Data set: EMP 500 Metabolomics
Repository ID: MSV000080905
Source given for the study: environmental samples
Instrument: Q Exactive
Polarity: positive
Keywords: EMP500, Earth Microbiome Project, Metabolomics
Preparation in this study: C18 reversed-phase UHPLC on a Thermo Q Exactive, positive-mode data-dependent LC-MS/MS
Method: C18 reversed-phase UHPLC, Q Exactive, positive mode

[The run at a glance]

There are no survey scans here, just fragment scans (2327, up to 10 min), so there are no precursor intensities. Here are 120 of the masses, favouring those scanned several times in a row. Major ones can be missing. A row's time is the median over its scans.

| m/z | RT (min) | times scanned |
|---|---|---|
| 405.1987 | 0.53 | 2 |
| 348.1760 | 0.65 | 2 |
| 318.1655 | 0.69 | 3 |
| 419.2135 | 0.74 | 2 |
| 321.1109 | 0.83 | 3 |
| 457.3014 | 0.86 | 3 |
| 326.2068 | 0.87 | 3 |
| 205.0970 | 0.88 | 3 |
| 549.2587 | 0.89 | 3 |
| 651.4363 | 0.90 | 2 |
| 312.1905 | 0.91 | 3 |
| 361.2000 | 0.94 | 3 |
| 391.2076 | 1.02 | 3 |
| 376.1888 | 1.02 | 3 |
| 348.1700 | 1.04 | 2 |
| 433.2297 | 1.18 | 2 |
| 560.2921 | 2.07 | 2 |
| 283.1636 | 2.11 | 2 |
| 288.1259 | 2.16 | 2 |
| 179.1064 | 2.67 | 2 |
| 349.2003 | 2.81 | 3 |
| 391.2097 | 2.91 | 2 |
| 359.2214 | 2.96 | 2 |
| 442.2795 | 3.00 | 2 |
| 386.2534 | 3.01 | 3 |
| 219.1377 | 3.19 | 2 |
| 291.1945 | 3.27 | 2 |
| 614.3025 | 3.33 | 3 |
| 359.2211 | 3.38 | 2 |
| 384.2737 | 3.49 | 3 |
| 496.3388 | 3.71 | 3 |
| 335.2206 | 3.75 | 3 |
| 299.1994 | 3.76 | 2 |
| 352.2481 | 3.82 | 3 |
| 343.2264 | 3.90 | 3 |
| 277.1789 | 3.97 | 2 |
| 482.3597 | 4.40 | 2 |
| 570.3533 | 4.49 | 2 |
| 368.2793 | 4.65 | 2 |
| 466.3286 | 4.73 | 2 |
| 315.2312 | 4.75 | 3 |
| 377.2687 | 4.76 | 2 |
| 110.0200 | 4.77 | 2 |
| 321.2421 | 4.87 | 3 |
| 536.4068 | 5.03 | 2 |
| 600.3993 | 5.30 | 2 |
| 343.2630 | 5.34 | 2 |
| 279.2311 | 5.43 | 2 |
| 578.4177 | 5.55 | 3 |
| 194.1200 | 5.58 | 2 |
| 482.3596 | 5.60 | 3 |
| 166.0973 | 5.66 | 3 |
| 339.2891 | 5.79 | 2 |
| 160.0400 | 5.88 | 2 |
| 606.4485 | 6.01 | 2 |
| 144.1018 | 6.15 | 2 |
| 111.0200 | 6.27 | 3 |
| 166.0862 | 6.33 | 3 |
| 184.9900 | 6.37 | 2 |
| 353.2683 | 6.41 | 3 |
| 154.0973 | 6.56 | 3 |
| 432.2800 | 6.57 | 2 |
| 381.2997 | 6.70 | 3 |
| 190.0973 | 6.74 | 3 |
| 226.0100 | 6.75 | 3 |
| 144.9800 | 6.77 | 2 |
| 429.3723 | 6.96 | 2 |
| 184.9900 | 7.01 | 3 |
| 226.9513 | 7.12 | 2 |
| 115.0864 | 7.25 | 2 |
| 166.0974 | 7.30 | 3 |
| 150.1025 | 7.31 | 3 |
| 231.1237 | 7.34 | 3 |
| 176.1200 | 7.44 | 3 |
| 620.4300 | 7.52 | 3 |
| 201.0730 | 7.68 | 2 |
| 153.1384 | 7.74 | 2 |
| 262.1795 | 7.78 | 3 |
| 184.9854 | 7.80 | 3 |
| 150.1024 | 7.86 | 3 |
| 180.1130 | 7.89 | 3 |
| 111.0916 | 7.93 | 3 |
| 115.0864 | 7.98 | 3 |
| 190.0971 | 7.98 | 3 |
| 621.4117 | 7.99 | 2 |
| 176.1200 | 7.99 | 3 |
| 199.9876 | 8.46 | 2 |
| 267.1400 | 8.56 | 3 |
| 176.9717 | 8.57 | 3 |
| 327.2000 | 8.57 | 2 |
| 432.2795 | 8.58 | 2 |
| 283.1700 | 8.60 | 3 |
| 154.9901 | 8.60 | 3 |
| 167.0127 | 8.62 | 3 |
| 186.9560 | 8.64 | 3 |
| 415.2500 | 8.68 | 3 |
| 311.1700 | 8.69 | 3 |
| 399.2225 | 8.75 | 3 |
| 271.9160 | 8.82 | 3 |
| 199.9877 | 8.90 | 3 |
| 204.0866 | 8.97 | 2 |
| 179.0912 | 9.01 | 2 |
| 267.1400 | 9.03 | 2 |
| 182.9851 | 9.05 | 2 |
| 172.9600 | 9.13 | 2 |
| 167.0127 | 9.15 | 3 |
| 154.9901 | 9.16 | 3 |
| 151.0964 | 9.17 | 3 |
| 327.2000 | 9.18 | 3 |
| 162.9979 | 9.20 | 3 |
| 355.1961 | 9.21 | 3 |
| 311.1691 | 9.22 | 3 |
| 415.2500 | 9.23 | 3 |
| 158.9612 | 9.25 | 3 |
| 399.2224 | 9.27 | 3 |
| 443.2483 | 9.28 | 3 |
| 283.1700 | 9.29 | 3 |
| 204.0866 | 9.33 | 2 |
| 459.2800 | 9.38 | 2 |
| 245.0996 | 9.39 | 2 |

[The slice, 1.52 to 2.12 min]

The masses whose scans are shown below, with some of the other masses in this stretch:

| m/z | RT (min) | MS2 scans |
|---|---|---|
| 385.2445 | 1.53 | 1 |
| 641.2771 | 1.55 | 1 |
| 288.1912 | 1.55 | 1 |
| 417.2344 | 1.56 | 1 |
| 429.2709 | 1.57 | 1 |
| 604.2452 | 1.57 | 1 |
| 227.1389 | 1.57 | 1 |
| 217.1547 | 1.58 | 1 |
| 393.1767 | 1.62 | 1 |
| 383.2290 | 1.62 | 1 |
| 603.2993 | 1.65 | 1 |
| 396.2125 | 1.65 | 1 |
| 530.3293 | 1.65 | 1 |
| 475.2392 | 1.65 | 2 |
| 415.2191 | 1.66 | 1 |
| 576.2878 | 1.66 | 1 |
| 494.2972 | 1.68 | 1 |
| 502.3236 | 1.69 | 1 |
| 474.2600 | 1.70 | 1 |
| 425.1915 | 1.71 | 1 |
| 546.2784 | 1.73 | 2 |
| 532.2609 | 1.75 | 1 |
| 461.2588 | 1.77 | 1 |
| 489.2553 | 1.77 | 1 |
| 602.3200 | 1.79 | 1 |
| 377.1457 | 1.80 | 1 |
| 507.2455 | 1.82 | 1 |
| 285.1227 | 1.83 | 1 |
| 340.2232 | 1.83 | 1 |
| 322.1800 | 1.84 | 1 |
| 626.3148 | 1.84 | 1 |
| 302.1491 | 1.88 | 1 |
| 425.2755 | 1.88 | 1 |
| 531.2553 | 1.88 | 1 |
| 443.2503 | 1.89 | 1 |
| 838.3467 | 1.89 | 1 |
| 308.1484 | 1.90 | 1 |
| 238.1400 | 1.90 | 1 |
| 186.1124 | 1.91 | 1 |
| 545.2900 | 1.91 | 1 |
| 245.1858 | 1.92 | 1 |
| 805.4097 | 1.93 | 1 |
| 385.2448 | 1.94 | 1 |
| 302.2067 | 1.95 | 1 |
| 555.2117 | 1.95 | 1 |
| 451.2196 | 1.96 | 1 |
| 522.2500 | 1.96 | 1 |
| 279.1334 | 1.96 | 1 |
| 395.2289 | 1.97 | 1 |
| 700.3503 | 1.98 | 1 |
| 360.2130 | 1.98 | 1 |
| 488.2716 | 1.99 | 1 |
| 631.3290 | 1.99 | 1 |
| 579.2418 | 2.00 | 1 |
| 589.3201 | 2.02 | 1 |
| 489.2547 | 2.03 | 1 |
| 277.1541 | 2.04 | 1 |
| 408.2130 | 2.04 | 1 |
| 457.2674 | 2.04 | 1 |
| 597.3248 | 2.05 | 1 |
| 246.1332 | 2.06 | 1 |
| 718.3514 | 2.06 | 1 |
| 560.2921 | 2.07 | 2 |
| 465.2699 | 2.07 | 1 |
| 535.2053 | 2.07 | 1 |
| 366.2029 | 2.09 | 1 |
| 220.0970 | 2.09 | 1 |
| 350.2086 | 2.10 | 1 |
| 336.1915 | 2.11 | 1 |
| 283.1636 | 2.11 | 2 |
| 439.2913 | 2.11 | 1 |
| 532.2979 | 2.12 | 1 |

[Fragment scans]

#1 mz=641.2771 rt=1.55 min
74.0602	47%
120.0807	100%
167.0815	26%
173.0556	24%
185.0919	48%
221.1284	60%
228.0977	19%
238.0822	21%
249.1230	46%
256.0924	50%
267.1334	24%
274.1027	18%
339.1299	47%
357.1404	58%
Ion formula probably C27H41N6O12+. Confidence 0.55.
Annotated peaks: 74.0602: C3H8NO+ | 120.0807: C8H10N+ | 167.0815: C8H11N2O2+ | 173.0556: C6H9N2O4+ | 185.0919: C8H13N2O3+ | 221.1284: C12H17N2O2+ | 228.0977: C9H14N3O4+ | 238.0822: C10H12N3O4+ | 249.1230: C13H17N2O3+ | 256.0924: C10H14N3O5+ | 267.1334: C13H19N2O4+ | 274.1027: C10H16N3O6+

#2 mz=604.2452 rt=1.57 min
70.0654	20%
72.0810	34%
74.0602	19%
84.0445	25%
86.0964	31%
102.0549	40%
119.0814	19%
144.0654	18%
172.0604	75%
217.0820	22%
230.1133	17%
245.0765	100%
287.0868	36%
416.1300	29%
Ion formula probably C24H38N5O13+. Confidence 0.58.
Ranked candidates for C24H37N5O13 [M+H]+: CC(=O)NC(CC(C)C)C(=O)NC(CC(=O)O)C(=O)NC(CCC(=O)O)C(=O)NC(CO)C(=O)NC(C=O)CC(=O)O: 0.13 | CCC(C)C(NC(=O)C(CC(=O)O)NC(=O)CCC(N)C(=O)O)C(=O)NC(CC(=O)O)C(=O)N1CC(O)CC1C(=O)O (in silico): 0.06 | CC(=O)NC(CC(C)C)C(=O)NC(CC(=O)O)C(=O)NC(CCC(=O)O)C(=O)NC(CO)C(=O)NC(CC=O)C(=O)O: 0.05 | something else: 0.76
Annotated peaks: 70.0654: C4H8N+ | 72.0810: C4H10N+ | 74.0602: C3H8NO+ | 84.0445: C4H6NO+ | 86.0964: C5H12N+ | 102.0549: C4H8NO2+ | 119.0814: C4H11N2O2+ | 144.0654: C6H10NO3+ | 172.0604: C7H10NO4+ | 217.0820: C8H13N2O5+ | 230.1133: C9H16N3O4+ | 245.0765: C9H13N2O6+ | 416.1300: C16H22N3O10+ (C8H16N2O3 lost)

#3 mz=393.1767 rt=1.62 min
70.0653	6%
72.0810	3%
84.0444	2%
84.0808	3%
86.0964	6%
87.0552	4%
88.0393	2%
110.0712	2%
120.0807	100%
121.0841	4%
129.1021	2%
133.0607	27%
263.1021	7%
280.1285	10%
C18H25N4O6+; most likely C18H24N4O6 as [M+H]+. No structure assigned. Confidence 1.00. Likely class: Polypeptides.
Ranked candidates for C18H24N4O6 [M+H]+: CC(=O)NC(C)C(=O)NC(Cc1ccccc1)C(=O)NC(CC(N)=O)C(=O)O (in silico): 0.21 | something else: 0.79
Annotated peaks: 70.0653: C4H8N+ | 86.0964: C5H12N+ | 87.0552: C3H7N2O+ | 120.0807: C8H10N+ | 133.0607: C4H9N2O3+ | 263.1021: C13H15N2O4+ (C5H10N2O2 lost) | 280.1285: C13H18N3O4+ (C5H7NO2 lost)

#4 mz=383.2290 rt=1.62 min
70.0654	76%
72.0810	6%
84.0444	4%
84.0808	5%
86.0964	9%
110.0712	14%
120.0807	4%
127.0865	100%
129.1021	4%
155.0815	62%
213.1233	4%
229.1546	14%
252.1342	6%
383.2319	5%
C18H31N4O5+; most likely C18H30N4O5 as [M+H]+. No structure assigned. Confidence 0.98. Likely class: Polypeptides.
Ranked candidates for C18H30N4O5 [M+H]+: CC(C)CC(NC(=O)C1CCCN1C(=O)C1CCCN1C(=O)CN)C(=O)O (in silico): 0.10 | CCC(C)C(NC(=O)C1CCCN1C(=O)C1CCCN1C(=O)CN)C(=O)O (in silico): 0.06 | something else: 0.84
Annotated peaks: 70.0654: C4H8N+ | 72.0810: C4H10N+ | 84.0808: C5H10N+ | 86.0964: C5H12N+ | 110.0712: C5H8N3+ | 127.0865: C6H11N2O+ | 155.0815: C7H11N2O2+ | 229.1546: C11H21N2O3+ (C7H10N2O2 lost) | 252.1342: C12H18N3O3+ (C6H13NO2 lost) | 383.2319: C18H31N4O5+ precursor

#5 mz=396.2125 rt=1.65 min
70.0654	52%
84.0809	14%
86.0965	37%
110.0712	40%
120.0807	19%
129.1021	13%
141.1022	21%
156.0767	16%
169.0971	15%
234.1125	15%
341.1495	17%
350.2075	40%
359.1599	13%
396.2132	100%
C19H30N3O6+; most likely C19H29N3O6 as [M+H]+. No structure assigned. Confidence 0.93.
Annotated peaks: 70.0654: C4H8N+ | 84.0809: C5H10N+ | 86.0965: C5H12N+ | 110.0712: C5H8N3+ | 120.0807: C8H10N+ | 129.1021: C6H13N2O+ | 141.1022: C7H13N2O+ | 156.0767: C6H10N3O2+ | 169.0971: C8H13N2O2+ | 234.1125: C13H16NO3+ (C6H14N2O3 lost) | 350.2075: C18H28N3O4+ (CH2O2 lost) | 396.2132: C19H30N3O6+ precursor

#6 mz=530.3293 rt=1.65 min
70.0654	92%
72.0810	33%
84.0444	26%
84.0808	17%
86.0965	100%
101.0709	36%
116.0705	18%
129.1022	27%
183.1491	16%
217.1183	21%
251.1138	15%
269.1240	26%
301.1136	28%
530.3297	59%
Fragments with one fitting formula: 129.1022 C6H13N2O+, 116.0705 C5H10NO2+, 101.0709 C4H9N2O+, 86.0965 C5H12N+, 84.0808 C5H10N+, 84.0444 C4H6NO+, 72.0810 C4H10N+, 70.0654 C4H8N+. Possible markers: 86.0965 (leucine or isoleucine immonium), 84.0808 (lysine or pipecolate immonium), 84.0444 (glutamate or glutamine fragment).

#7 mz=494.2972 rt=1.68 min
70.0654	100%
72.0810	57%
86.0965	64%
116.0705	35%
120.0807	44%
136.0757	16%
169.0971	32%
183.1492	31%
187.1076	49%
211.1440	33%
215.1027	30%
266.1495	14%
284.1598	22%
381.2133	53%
C24H40N5O6+; most likely C24H39N5O6 as [M+H]+. No structure assigned. Confidence 0.90. Likely class: Polypeptides.
Annotated peaks: 70.0654: C4H8N+ | 72.0810: C4H10N+ | 86.0965: C5H12N+ | 116.0705: C5H10NO2+ | 120.0807: C8H10N+ | 136.0757: C8H10NO+ | 169.0971: C8H13N2O2+ | 183.1492: C10H19N2O+ | 187.1076: C8H15N2O3+ | 211.1440: C11H19N2O2+ | 215.1027: C9H15N2O4+ | 266.1495: C13H20N3O3+ | 284.1598: C13H22N3O4+ | 381.2133: C18H29N4O5+ (C6H11NO lost)

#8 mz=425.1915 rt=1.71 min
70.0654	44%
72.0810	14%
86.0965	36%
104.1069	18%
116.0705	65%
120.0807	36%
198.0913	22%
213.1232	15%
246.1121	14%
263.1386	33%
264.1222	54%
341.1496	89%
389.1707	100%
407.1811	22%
C20H29N2O8+; most likely C20H28N2O8 as [M+H]+. No structure assigned. Confidence 0.94. Likely class: Carboxylic acids and derivatives.
Ranked candidates for C20H28N2O8 [M+H]+: O=C(CNC(Cc1ccccc1)C(=O)N1CCCC1C(=O)O)C(O)C(O)C(O)CO (in silico): 0.13 | O=C(O)C1CCCN1C(=O)C(Cc1ccccc1)NCC1(O)OC(CO)C(O)C1O (in silico): 0.04 | something else: 0.83
Annotated peaks: 70.0654: C4H8N+ | 72.0810: C4H10N+ | 86.0965: C5H12N+ | 104.1069: C5H14NO+ | 116.0705: C5H10NO2+ | 120.0807: C8H10N+ | 198.0913: C13H12NO+ | 213.1232: C10H17N2O3+ | 246.1121: C14H16NO3+ (C6H13NO5 lost) | 263.1386: C14H19N2O3+ (C6H10O5 lost) | 264.1222: C14H18NO4+ (C6H11NO4 lost) | 341.1496: C19H21N2O4+ | 389.1707: C20H25N2O6+ (2 H2O lost) | 407.1811: C20H27N2O7+ (H2O lost)

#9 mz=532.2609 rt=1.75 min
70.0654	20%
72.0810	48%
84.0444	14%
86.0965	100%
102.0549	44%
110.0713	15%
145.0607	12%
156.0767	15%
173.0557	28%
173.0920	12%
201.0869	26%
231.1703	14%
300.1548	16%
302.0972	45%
C22H38N5O10+; most likely C22H37N5O10 as [M+H]+. No structure assigned. Confidence 0.97.
Annotated peaks: 70.0654: C4H8N+ | 72.0810: C4H10N+ | 84.0444: C4H6NO+ | 86.0965: C5H12N+ | 102.0549: C4H8NO2+ | 110.0713: C5H8N3+ | 145.0607: C5H9N2O3+ | 156.0767: C6H10N3O2+ | 173.0557: C6H9N2O4+ | 173.0920: C7H13N2O3+ | 201.0869: C8H13N2O4+ | 231.1703: C11H23N2O3+ | 300.1548: C13H22N3O5+ | 302.0972: C11H16N3O7+

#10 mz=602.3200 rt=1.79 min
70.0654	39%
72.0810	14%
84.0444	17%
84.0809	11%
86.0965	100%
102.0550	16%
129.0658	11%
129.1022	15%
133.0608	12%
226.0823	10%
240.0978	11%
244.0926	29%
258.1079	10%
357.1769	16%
Fragments with one fitting formula: 129.1022 C6H13N2O+, 129.0658 C5H9N2O2+, 102.0550 C4H8NO2+, 86.0965 C5H12N+, 84.0809 C5H10N+, 84.0444 C4H6NO+, 72.0810 C4H10N+, 70.0654 C4H8N+. Possible markers: 86.0965 (leucine or isoleucine immonium), 84.0444 (glutamate or glutamine fragment), 70.0654 (proline immonium).

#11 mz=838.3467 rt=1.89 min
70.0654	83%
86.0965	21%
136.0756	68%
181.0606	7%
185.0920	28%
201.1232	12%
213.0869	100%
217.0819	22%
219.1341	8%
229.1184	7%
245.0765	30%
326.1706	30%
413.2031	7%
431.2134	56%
Fragments with one fitting formula: 136.0756 C8H10NO+, 86.0965 C5H12N+, 70.0654 C4H8N+. Possible markers: 136.0756 (tyrosine immonium), 86.0965 (leucine or isoleucine immonium), 70.0654 (proline immonium).

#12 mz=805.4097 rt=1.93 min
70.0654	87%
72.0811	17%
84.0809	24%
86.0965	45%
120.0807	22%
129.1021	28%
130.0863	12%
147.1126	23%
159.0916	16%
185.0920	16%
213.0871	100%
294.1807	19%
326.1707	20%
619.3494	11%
Fragments with one fitting formula: 159.0916 C10H11N2+, 147.1126 C6H15N2O2+, 130.0863 C6H12NO2+, 120.0807 C8H10N+, 86.0965 C5H12N+, 84.0809 C5H10N+, 72.0811 C4H10N+, 70.0654 C4H8N+. Possible markers: 159.0916 (tryptophan immonium), 120.0807 (phenylalanine immonium), 84.0809 (lysine or pipecolate immonium).

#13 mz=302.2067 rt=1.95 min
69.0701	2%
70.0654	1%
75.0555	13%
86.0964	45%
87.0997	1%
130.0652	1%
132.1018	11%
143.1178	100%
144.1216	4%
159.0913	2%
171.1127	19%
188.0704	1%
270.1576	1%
C14H28N3O4+; most likely C14H27N3O4 as [M+H]+. No structure assigned. Confidence 0.99.
Ranked candidates for C14H27N3O4 [M+H]+: Gly-Ile-Ile, CCC(C)C(NC(=O)C(NC(=O)CN)C(C)CC)C(=O)O: 0.17 | Gly-Leu-Ile, CCC(C)C(NC(=O)C(CC(C)C)NC(=O)CN)C(=O)O: 0.05 | Gly-Ile-Leu, CCC(C)C(NC(=O)CN)C(=O)NC(CC(C)C)C(=O)O: 0.04 | something else: 0.74
Annotated peaks: 75.0555: C2H7N2O+ | 86.0964: C5H12N+ | 132.1018: C6H14NO2+ (C8H14N2O2 lost) | 143.1178: C7H15N2O+ (C7H13NO3 lost) | 171.1127: C8H15N2O2+ (C6H13NO2 lost)

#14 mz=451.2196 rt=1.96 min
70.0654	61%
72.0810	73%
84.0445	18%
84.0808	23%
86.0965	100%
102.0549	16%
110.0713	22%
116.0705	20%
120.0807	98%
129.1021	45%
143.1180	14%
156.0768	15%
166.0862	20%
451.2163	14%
Ion formula probably C21H31N4O7+. Confidence 0.69.
Annotated peaks: 70.0654: C4H8N+ | 72.0810: C4H10N+ | 84.0445: C4H6NO+ | 84.0808: C5H10N+ | 86.0965: C5H12N+ | 102.0549: C4H8NO2+ | 110.0713: C5H8N3+ | 116.0705: C5H10NO2+ | 120.0807: C8H10N+ | 129.1021: C6H13N2O+ | 143.1180: C7H15N2O+ | 156.0768: C6H10N3O2+ | 166.0862: C9H12NO2+ | 451.2163: C21H31N4O7+ precursor

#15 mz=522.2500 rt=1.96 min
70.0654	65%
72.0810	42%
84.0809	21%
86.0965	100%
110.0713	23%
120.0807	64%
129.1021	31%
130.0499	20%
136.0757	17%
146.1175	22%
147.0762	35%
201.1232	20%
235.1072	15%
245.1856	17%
Fragments with one fitting formula: 147.0762 C5H11N2O3+, 146.1175 C7H16NO2+, 136.0757 C8H10NO+, 130.0499 C5H8NO3+, 120.0807 C8H10N+, 86.0965 C5H12N+, 84.0809 C5H10N+, 72.0810 C4H10N+, 70.0654 C4H8N+. Possible markers: 136.0757 (tyrosine immonium), 120.0807 (phenylalanine immonium), 84.0809 (lysine or pipecolate immonium).

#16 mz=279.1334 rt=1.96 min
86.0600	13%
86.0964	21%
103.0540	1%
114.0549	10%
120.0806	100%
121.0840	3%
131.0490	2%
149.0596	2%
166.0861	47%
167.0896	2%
[M+H]+ of C14H18N2O4; probably 2-(2-acetamidopropanoylamino)-3-phenylpropanoic acid, CC(=O)NC(C)C(=O)NC(Cc1ccccc1)C(=O)O or a near isomer. Confidence 0.74. Likely class: Carboxylic acids and derivatives.
Annotated peaks: 86.0600: C4H8NO+ (C10H11NO3 lost) | 86.0964: C5H12N+ (C9H7NO4 lost) | 114.0549: C5H8NO2+ (C9H11NO2 lost) | 120.0806: C8H10N+ (C6H9NO4 lost) | 166.0861: C9H12NO2+ (C5H7NO2 lost)

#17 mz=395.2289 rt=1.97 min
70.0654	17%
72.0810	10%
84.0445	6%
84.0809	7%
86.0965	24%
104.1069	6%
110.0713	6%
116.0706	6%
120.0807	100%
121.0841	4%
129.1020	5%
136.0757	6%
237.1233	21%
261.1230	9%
Fragments with one fitting formula: 136.0757 C8H10NO+, 120.0807 C8H10N+, 116.0706 C5H10NO2+, 104.1069 C5H14NO+, 86.0965 C5H12N+, 84.0809 C5H10N+, 84.0445 C4H6NO+, 72.0810 C4H10N+, 70.0654 C4H8N+. Possible markers: 120.0807 (phenylalanine immonium), 70.0654 (proline immonium). Formula candidates: C19H31N4O5+ 0.09.

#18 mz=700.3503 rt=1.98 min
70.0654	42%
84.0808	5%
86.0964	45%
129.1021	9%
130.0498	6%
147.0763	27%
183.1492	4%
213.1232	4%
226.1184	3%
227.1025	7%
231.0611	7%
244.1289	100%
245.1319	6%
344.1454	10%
Ion formula probably C30H50N7O12+. Confidence 0.90.
Annotated peaks: 70.0654: C4H8N+ | 84.0808: C5H10N+ | 86.0964: C5H12N+ | 129.1021: C6H13N2O+ | 130.0498: C5H8NO3+ | 147.0763: C5H11N2O3+ | 183.1492: C10H19N2O+ | 227.1025: C10H15N2O4+ | 244.1289: C10H18N3O4+

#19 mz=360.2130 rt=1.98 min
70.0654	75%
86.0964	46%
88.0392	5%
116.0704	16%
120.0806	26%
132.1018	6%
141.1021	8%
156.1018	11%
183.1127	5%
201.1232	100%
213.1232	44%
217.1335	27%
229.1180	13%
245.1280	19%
Tentatively Asp-Ile-Ile, CCC(C)C(NC(=O)C(NC(=O)C(N)CC(=O)O)C(C)CC)C(=O)O or a related isomer (C16H29N3O6, [M+H]+). Confidence 0.50.
Annotated peaks: 70.0654: C4H8N+ | 86.0964: C5H12N+ | 88.0392: C3H6NO2+ | 116.0704: C5H10NO2+ | 120.0806: C8H10N+ | 132.1018: C6H14NO2+ | 141.1021: C7H13N2O+ | 156.1018: C8H14NO2+ | 183.1127: C9H15N2O2+ (C7H15NO4 lost) | 201.1232: C9H17N2O3+ (C7H13NO3 lost) | 213.1232: C10H17N2O3+ (C6H13NO3 lost) | 217.1335: C13H17N2O+ | 229.1180: C10H17N2O4+ (C6H13NO2 lost) | 245.1280: C14H17N2O2+

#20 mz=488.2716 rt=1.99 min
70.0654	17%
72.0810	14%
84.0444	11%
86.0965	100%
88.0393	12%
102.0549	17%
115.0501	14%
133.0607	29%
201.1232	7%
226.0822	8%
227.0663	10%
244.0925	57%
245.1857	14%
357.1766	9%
Tentatively Asp-Leu-Leu-Gln, CC(C)CC(NC(=O)C(N)CC(=O)O)C(=O)NC(CC(C)C)C(=O)NC(CCC(N)=O)C(=O)O or a related isomer (C21H37N5O8, [M+H]+). Confidence 0.51.
Annotated peaks: 70.0654: C4H8N+ | 72.0810: C4H10N+ | 84.0444: C4H6NO+ | 86.0965: C5H12N+ | 88.0393: C3H6NO2+ | 102.0549: C4H8NO2+ | 115.0501: C4H7N2O2+ | 133.0607: C4H9N2O3+ | 201.1232: C9H17N2O3+ | 226.0822: C9H12N3O4+ | 227.0663: C9H11N2O5+ | 244.0925: C9H14N3O5+ | 245.1857: C12H25N2O3+ | 357.1766: C15H25N4O6+ (C6H13NO2 lost)

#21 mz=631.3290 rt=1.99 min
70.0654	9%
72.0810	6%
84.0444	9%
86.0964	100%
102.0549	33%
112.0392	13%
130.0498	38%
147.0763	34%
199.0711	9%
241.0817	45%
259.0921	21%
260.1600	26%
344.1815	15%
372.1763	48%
Ion formula probably C27H47N6O11+. Confidence 0.58.
Annotated peaks: 70.0654: C4H8N+ | 72.0810: C4H10N+ | 84.0444: C4H6NO+ | 86.0964: C5H12N+ | 102.0549: C4H8NO2+ | 112.0392: C5H6NO2+ | 130.0498: C5H8NO3+ | 147.0763: C5H11N2O3+ | 199.0711: C8H11N2O4+ | 241.0817: C10H13N2O5+ | 259.0921: C10H15N2O6+ | 260.1600: C11H22N3O4+ | 344.1815: C15H26N3O6+ | 372.1763: C16H26N3O7+

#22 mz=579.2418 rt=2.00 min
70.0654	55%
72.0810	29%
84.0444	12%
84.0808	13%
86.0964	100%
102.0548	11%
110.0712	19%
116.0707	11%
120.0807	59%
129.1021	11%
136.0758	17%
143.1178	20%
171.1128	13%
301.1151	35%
Appears at about the same time as scan 16, and together they fit one molecule, C14H18N2O4, as [M+H]+ there and [2M+Na]+ here. Tentatively 2-(2-acetamidopropanoylamino)-3-phenylpropanoic acid, CC(=O)NC(C)C(=O)NC(Cc1ccccc1)C(=O)O or a related isomer (C14H18N2O4, [2M+Na]+). This ion alone may not settle the call. Confidence 0.66.
Annotated peaks: 70.0654: C4H8N+ | 72.0810: C4H10N+ | 84.0444: C4H6NO+ | 84.0808: C5H10N+ | 86.0964: C5H12N+ | 102.0548: C4H8NO2+ | 110.0712: C5H8N3+ | 116.0707: C5H10NO2+ | 120.0807: C8H10N+ | 129.1021: C6H13N2O+ | 136.0758: C8H10NO+ | 143.1178: C7H15N2O+ | 171.1128: C8H15N2O2+

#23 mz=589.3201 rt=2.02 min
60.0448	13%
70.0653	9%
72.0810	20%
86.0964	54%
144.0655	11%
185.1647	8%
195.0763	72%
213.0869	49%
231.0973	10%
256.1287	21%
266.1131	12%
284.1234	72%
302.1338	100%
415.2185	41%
Fragments with one fitting formula: 144.0655 C6H10NO3+, 86.0964 C5H12N+, 72.0810 C4H10N+, 70.0653 C4H8N+, 60.0448 C2H6NO+. Possible markers: 86.0964 (leucine or isoleucine immonium).

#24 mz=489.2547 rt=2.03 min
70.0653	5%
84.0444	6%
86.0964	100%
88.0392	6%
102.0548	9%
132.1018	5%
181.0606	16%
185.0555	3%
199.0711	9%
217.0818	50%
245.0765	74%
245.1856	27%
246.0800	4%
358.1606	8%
C21H37N4O9+; most likely C21H36N4O9 as [M+H]+. No structure assigned. Confidence 1.00.
Annotated peaks: 70.0653: C4H8N+ | 84.0444: C4H6NO+ | 86.0964: C5H12N+ | 88.0392: C3H6NO2+ | 102.0548: C4H8NO2+ | 132.1018: C6H14NO2+ | 181.0606: C8H9N2O3+ | 199.0711: C8H11N2O4+ | 217.0818: C8H13N2O5+ | 245.0765: C9H13N2O6+ | 245.1856: C12H25N2O3+ | 358.1606: C15H24N3O7+ (C6H13NO2 lost)

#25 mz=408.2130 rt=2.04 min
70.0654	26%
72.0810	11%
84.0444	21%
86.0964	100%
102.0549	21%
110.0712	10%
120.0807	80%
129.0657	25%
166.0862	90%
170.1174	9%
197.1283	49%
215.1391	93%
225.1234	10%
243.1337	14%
Tentatively Glu-Ile-Phe, CCC(C)C(NC(=O)C(N)CCC(=O)O)C(=O)NC(Cc1ccccc1)C(=O)O or a related isomer (C20H29N3O6, [M+H]+). Confidence 0.53. Likely class: Polypeptides.
Annotated peaks: 70.0654: C4H8N+ | 72.0810: C4H10N+ | 84.0444: C4H6NO+ | 86.0964: C5H12N+ | 102.0549: C4H8NO2+ | 110.0712: C5H8N3+ | 120.0807: C8H10N+ | 129.0657: C5H9N2O2+ | 166.0862: C9H12NO2+ | 170.1174: C9H16NO2+ | 197.1283: C10H17N2O2+ | 215.1391: C10H19N2O3+ (C10H11NO3 lost) | 225.1234: C11H17N2O3+ (C9H13NO3 lost) | 243.1337: C11H19N2O4+ (C9H11NO2 lost)

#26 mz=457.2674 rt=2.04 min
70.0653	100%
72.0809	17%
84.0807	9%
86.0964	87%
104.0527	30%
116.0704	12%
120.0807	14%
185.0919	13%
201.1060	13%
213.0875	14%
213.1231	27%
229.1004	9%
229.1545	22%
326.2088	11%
C21H37N4O7+; most likely C21H36N4O7 as [M+H]+. No structure assigned. Confidence 0.94.
Annotated peaks: 70.0653: C4H8N+ | 72.0809: C4H10N+ | 84.0807: C5H10N+ | 86.0964: C5H12N+ | 116.0704: C5H10NO2+ | 120.0807: C8H10N+ | 185.0919: C8H13N2O3+ | 213.0875: C9H13N2O4+ | 213.1231: C10H17N2O3+ | 229.1004: C18H13+ | 229.1545: C11H21N2O3+

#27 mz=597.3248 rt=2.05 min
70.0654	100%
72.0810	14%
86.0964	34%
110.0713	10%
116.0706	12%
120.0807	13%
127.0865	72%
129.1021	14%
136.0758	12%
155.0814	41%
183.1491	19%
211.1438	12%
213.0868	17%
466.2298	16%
Fragments with one fitting formula: 155.0814 C7H11N2O2+, 136.0758 C8H10NO+, 120.0807 C8H10N+, 116.0706 C5H10NO2+, 86.0964 C5H12N+, 72.0810 C4H10N+, 70.0654 C4H8N+. Possible markers: 70.0654 (proline immonium).

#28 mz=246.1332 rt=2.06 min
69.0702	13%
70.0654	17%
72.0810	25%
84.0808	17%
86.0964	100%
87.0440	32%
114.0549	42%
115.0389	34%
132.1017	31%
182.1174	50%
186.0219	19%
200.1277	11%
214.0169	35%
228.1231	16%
C11H20NO5+; most likely C11H19NO5 as [M+H]+. No structure assigned. Confidence 0.93. Likely class: Carboxylic acids and derivatives.
Annotated peaks: 69.0702: C5H9+ (C6H11NO5 lost) | 70.0654: C4H8N+ (C7H12O5 lost) | 72.0810: C4H10N+ (C7H10O5 lost) | 84.0808: C5H10N+ (C6H10O5 lost) | 86.0964: C5H12N+ (C6H8O5 lost) | 87.0440: C4H7O2+ (C7H13NO3 lost) | 114.0549: C5H8NO2+ (C6H12O3 lost) | 115.0389: C5H7O3+ (C6H13NO2 lost) | 132.1017: C6H14NO2+ (C5H6O3 lost) | 182.1174: C10H16NO2+ (CH2O2 + H2O lost) | 200.1277: C10H18NO3+ (CH2O2 lost) | 228.1231: C11H18NO4+ (H2O lost)

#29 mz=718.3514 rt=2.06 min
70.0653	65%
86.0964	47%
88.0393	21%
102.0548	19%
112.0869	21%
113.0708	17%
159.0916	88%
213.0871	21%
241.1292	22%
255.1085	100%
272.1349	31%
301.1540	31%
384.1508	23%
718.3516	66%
Ion formula probably C32H48N9O10+. Confidence 0.58.
Annotated peaks: 70.0653: C4H8N+ | 86.0964: C5H12N+ | 88.0393: C3H6NO2+ | 102.0548: C4H8NO2+ | 112.0869: C5H10N3+ | 113.0708: C5H9N2O+ | 159.0916: C10H11N2+ | 301.1540: C17H21N2O3+ | 718.3516: C32H48N9O10+ precursor

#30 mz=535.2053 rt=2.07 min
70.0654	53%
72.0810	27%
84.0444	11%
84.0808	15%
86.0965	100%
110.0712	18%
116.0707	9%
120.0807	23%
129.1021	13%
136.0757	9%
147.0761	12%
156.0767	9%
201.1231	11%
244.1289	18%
Fragments with one fitting formula: 147.0761 C5H11N2O3+, 136.0757 C8H10NO+, 120.0807 C8H10N+, 116.0707 C5H10NO2+, 86.0965 C5H12N+, 84.0808 C5H10N+, 84.0444 C4H6NO+, 72.0810 C4H10N+, 70.0654 C4H8N+. Possible markers: 120.0807 (phenylalanine immonium), 70.0654 (proline immonium).

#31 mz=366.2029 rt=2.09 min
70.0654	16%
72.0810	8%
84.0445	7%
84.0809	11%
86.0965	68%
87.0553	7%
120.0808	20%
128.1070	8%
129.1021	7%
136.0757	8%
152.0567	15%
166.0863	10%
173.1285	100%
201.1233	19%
Tentatively Ser-Leu-Phe, CC(C)CC(NC(=O)C(N)CO)C(=O)NC(Cc1ccccc1)C(=O)O or a related isomer (C18H27N3O5, [M+H]+). Confidence 0.52.
Ranked candidates for C18H27N3O5 [M+H]+: Ser-Leu-Phe, CC(C)CC(NC(=O)C(N)CO)C(=O)NC(Cc1ccccc1)C(=O)O: 0.26 | Ser-Ile-Phe, CCC(C)C(NC(=O)C(N)CO)C(=O)NC(Cc1ccccc1)C(=O)O: 0.07 | something else: 0.67
Annotated peaks: 70.0654: C4H8N+ | 72.0810: C4H10N+ | 84.0445: C4H6NO+ | 84.0809: C5H10N+ | 86.0965: C5H12N+ | 87.0553: C3H7N2O+ | 120.0808: C8H10N+ | 128.1070: C7H14NO+ | 129.1021: C6H13N2O+ | 136.0757: C8H10NO+ | 166.0863: C9H12NO2+ | 173.1285: C8H17N2O2+ (C10H11NO3 lost) | 201.1233: C9H17N2O3+ (C9H11NO2 lost)

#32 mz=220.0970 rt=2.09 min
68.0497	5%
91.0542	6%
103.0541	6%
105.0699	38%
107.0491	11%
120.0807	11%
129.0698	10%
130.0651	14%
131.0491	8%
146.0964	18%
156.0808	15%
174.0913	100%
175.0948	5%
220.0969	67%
The ion is C12H14NO3+. Confidence 0.99.
Annotated peaks: 68.0497: C4H6N+ (C8H8O3 lost) | 91.0542: C7H7+ (C5H7NO3 lost) | 103.0541: C8H7+ (C4H7NO3 lost) | 105.0699: C8H9+ (C4H5NO3 lost) | 107.0491: C7H7O+ (C5H7NO2 lost) | 120.0807: C8H10N+ (C4H4O3 lost) | 129.0698: C10H9+ (C2H5NO3 lost) | 130.0651: C9H8N+ (C3H6O3 lost) | 131.0491: C9H7O+ (C3H7NO2 lost) | 146.0964: C10H12N+ (C2H2O3 lost) | 156.0808: C11H10N+ (CH2O2 + H2O lost) | 174.0913: C11H12NO+ (CH2O2 lost) | 220.0969: C12H14NO3+ precursor

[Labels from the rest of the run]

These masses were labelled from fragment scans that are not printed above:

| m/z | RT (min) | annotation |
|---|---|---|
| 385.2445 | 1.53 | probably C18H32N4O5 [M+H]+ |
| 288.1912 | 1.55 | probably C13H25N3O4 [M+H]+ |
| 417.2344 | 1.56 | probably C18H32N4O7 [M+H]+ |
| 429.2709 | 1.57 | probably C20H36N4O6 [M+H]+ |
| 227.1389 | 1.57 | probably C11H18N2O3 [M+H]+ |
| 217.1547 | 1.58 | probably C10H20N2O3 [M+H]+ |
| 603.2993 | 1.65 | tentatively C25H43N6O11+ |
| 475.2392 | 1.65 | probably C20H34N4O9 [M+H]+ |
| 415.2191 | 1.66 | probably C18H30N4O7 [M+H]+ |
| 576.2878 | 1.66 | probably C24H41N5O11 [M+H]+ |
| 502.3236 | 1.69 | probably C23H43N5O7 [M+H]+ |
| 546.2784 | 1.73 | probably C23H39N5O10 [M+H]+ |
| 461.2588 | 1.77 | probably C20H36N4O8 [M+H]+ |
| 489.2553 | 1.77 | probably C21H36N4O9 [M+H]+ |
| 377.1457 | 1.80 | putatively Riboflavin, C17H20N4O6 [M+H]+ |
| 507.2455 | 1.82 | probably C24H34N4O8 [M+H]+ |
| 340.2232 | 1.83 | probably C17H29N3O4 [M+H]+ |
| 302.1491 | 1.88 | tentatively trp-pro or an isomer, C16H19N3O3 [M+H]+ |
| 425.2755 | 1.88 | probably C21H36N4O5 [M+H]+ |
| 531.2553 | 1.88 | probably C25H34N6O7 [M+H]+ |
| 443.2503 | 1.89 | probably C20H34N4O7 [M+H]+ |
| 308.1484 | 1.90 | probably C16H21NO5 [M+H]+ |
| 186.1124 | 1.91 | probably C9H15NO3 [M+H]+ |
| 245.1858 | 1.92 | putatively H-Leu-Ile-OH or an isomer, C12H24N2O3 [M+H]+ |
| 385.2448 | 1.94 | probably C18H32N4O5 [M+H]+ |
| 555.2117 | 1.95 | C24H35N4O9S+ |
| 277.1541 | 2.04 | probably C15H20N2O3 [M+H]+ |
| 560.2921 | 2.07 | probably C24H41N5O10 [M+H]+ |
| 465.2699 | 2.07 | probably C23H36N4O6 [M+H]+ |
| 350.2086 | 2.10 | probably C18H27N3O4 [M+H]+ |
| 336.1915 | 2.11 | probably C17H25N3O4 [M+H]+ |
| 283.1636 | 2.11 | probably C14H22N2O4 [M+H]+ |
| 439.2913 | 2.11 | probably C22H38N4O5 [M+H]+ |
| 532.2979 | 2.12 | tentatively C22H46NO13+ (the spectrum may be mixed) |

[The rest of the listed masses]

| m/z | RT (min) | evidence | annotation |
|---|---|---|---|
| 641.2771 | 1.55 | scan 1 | tentatively C27H41N6O12+ |
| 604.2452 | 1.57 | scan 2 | tentatively C24H38N5O13+ |
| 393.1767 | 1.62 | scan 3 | probably C18H24N4O6 [M+H]+ |
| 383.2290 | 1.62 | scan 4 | probably C18H30N4O5 [M+H]+ |
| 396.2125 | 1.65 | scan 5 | probably C19H29N3O6 [M+H]+ |
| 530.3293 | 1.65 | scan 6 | unknown |
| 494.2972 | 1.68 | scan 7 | probably C24H39N5O6 [M+H]+ |
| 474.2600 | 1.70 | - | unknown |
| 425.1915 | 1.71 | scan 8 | probably C20H28N2O8 [M+H]+ |
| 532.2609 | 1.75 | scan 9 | probably C22H37N5O10 [M+H]+ |
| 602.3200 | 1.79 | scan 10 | unknown |
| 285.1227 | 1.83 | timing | probably [M+H-NH3]+ of the molecule that gives 302.1491 (tentatively trp-pro or an isomer) |
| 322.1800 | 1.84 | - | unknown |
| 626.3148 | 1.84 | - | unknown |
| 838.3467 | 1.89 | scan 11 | unknown |
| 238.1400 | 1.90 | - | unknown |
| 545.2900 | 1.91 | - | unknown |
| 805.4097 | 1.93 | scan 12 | unknown |
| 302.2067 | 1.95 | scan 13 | probably C14H27N3O4 [M+H]+ |
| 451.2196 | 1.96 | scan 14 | tentatively C21H31N4O7+ |
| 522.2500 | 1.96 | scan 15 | unknown |
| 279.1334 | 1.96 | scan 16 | likely 2-(2-acetamidopropanoylamino)-3-phenylpropanoic acid or an isomer, C14H18N2O4 [M+H]+ |
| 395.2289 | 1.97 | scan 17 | unknown |
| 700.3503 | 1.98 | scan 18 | tentatively C30H50N7O12+ |
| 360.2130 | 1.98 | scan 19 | tentatively Asp-Ile-Ile or an isomer, C16H29N3O6 [M+H]+ |
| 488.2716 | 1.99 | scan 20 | tentatively Asp-Leu-Leu-Gln or an isomer, C21H37N5O8 [M+H]+ |
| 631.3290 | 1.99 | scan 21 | tentatively C27H47N6O11+ |
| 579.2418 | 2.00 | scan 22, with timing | probably [2M+Na]+ of the molecule that gives 279.1334 (C14H18N2O4) |
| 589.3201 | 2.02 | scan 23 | unknown |
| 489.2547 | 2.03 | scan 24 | probably C21H36N4O9 [M+H]+ |
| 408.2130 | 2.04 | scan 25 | tentatively Glu-Ile-Phe or an isomer, C20H29N3O6 [M+H]+ |
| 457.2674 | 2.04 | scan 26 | probably C21H36N4O7 [M+H]+ |
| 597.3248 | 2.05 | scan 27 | unknown |
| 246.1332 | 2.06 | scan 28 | probably C11H19NO5 [M+H]+ |
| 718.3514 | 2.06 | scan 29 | tentatively C32H48N9O10+ |
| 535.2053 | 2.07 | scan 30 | unknown |
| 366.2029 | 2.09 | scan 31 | tentatively Ser-Leu-Phe or an isomer, C18H27N3O5 [M+H]+ |
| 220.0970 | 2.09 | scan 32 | C12H14NO3+ |

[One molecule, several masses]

- At 1.88 min, 2 masses probably come from one molecule, tentatively trp-pro or an isomer (C16H19N3O3): 302.1491 [M+H]+ and 285.1227 [M+H-NH3]+.
- At 1.96 min, 2 masses probably come from one molecule, likely 2-(2-acetamidopropanoylamino)-3-phenylpropanoic acid or an isomer (C14H18N2O4): 279.1334 [M+H]+ and 579.2418 [2M+Na]+.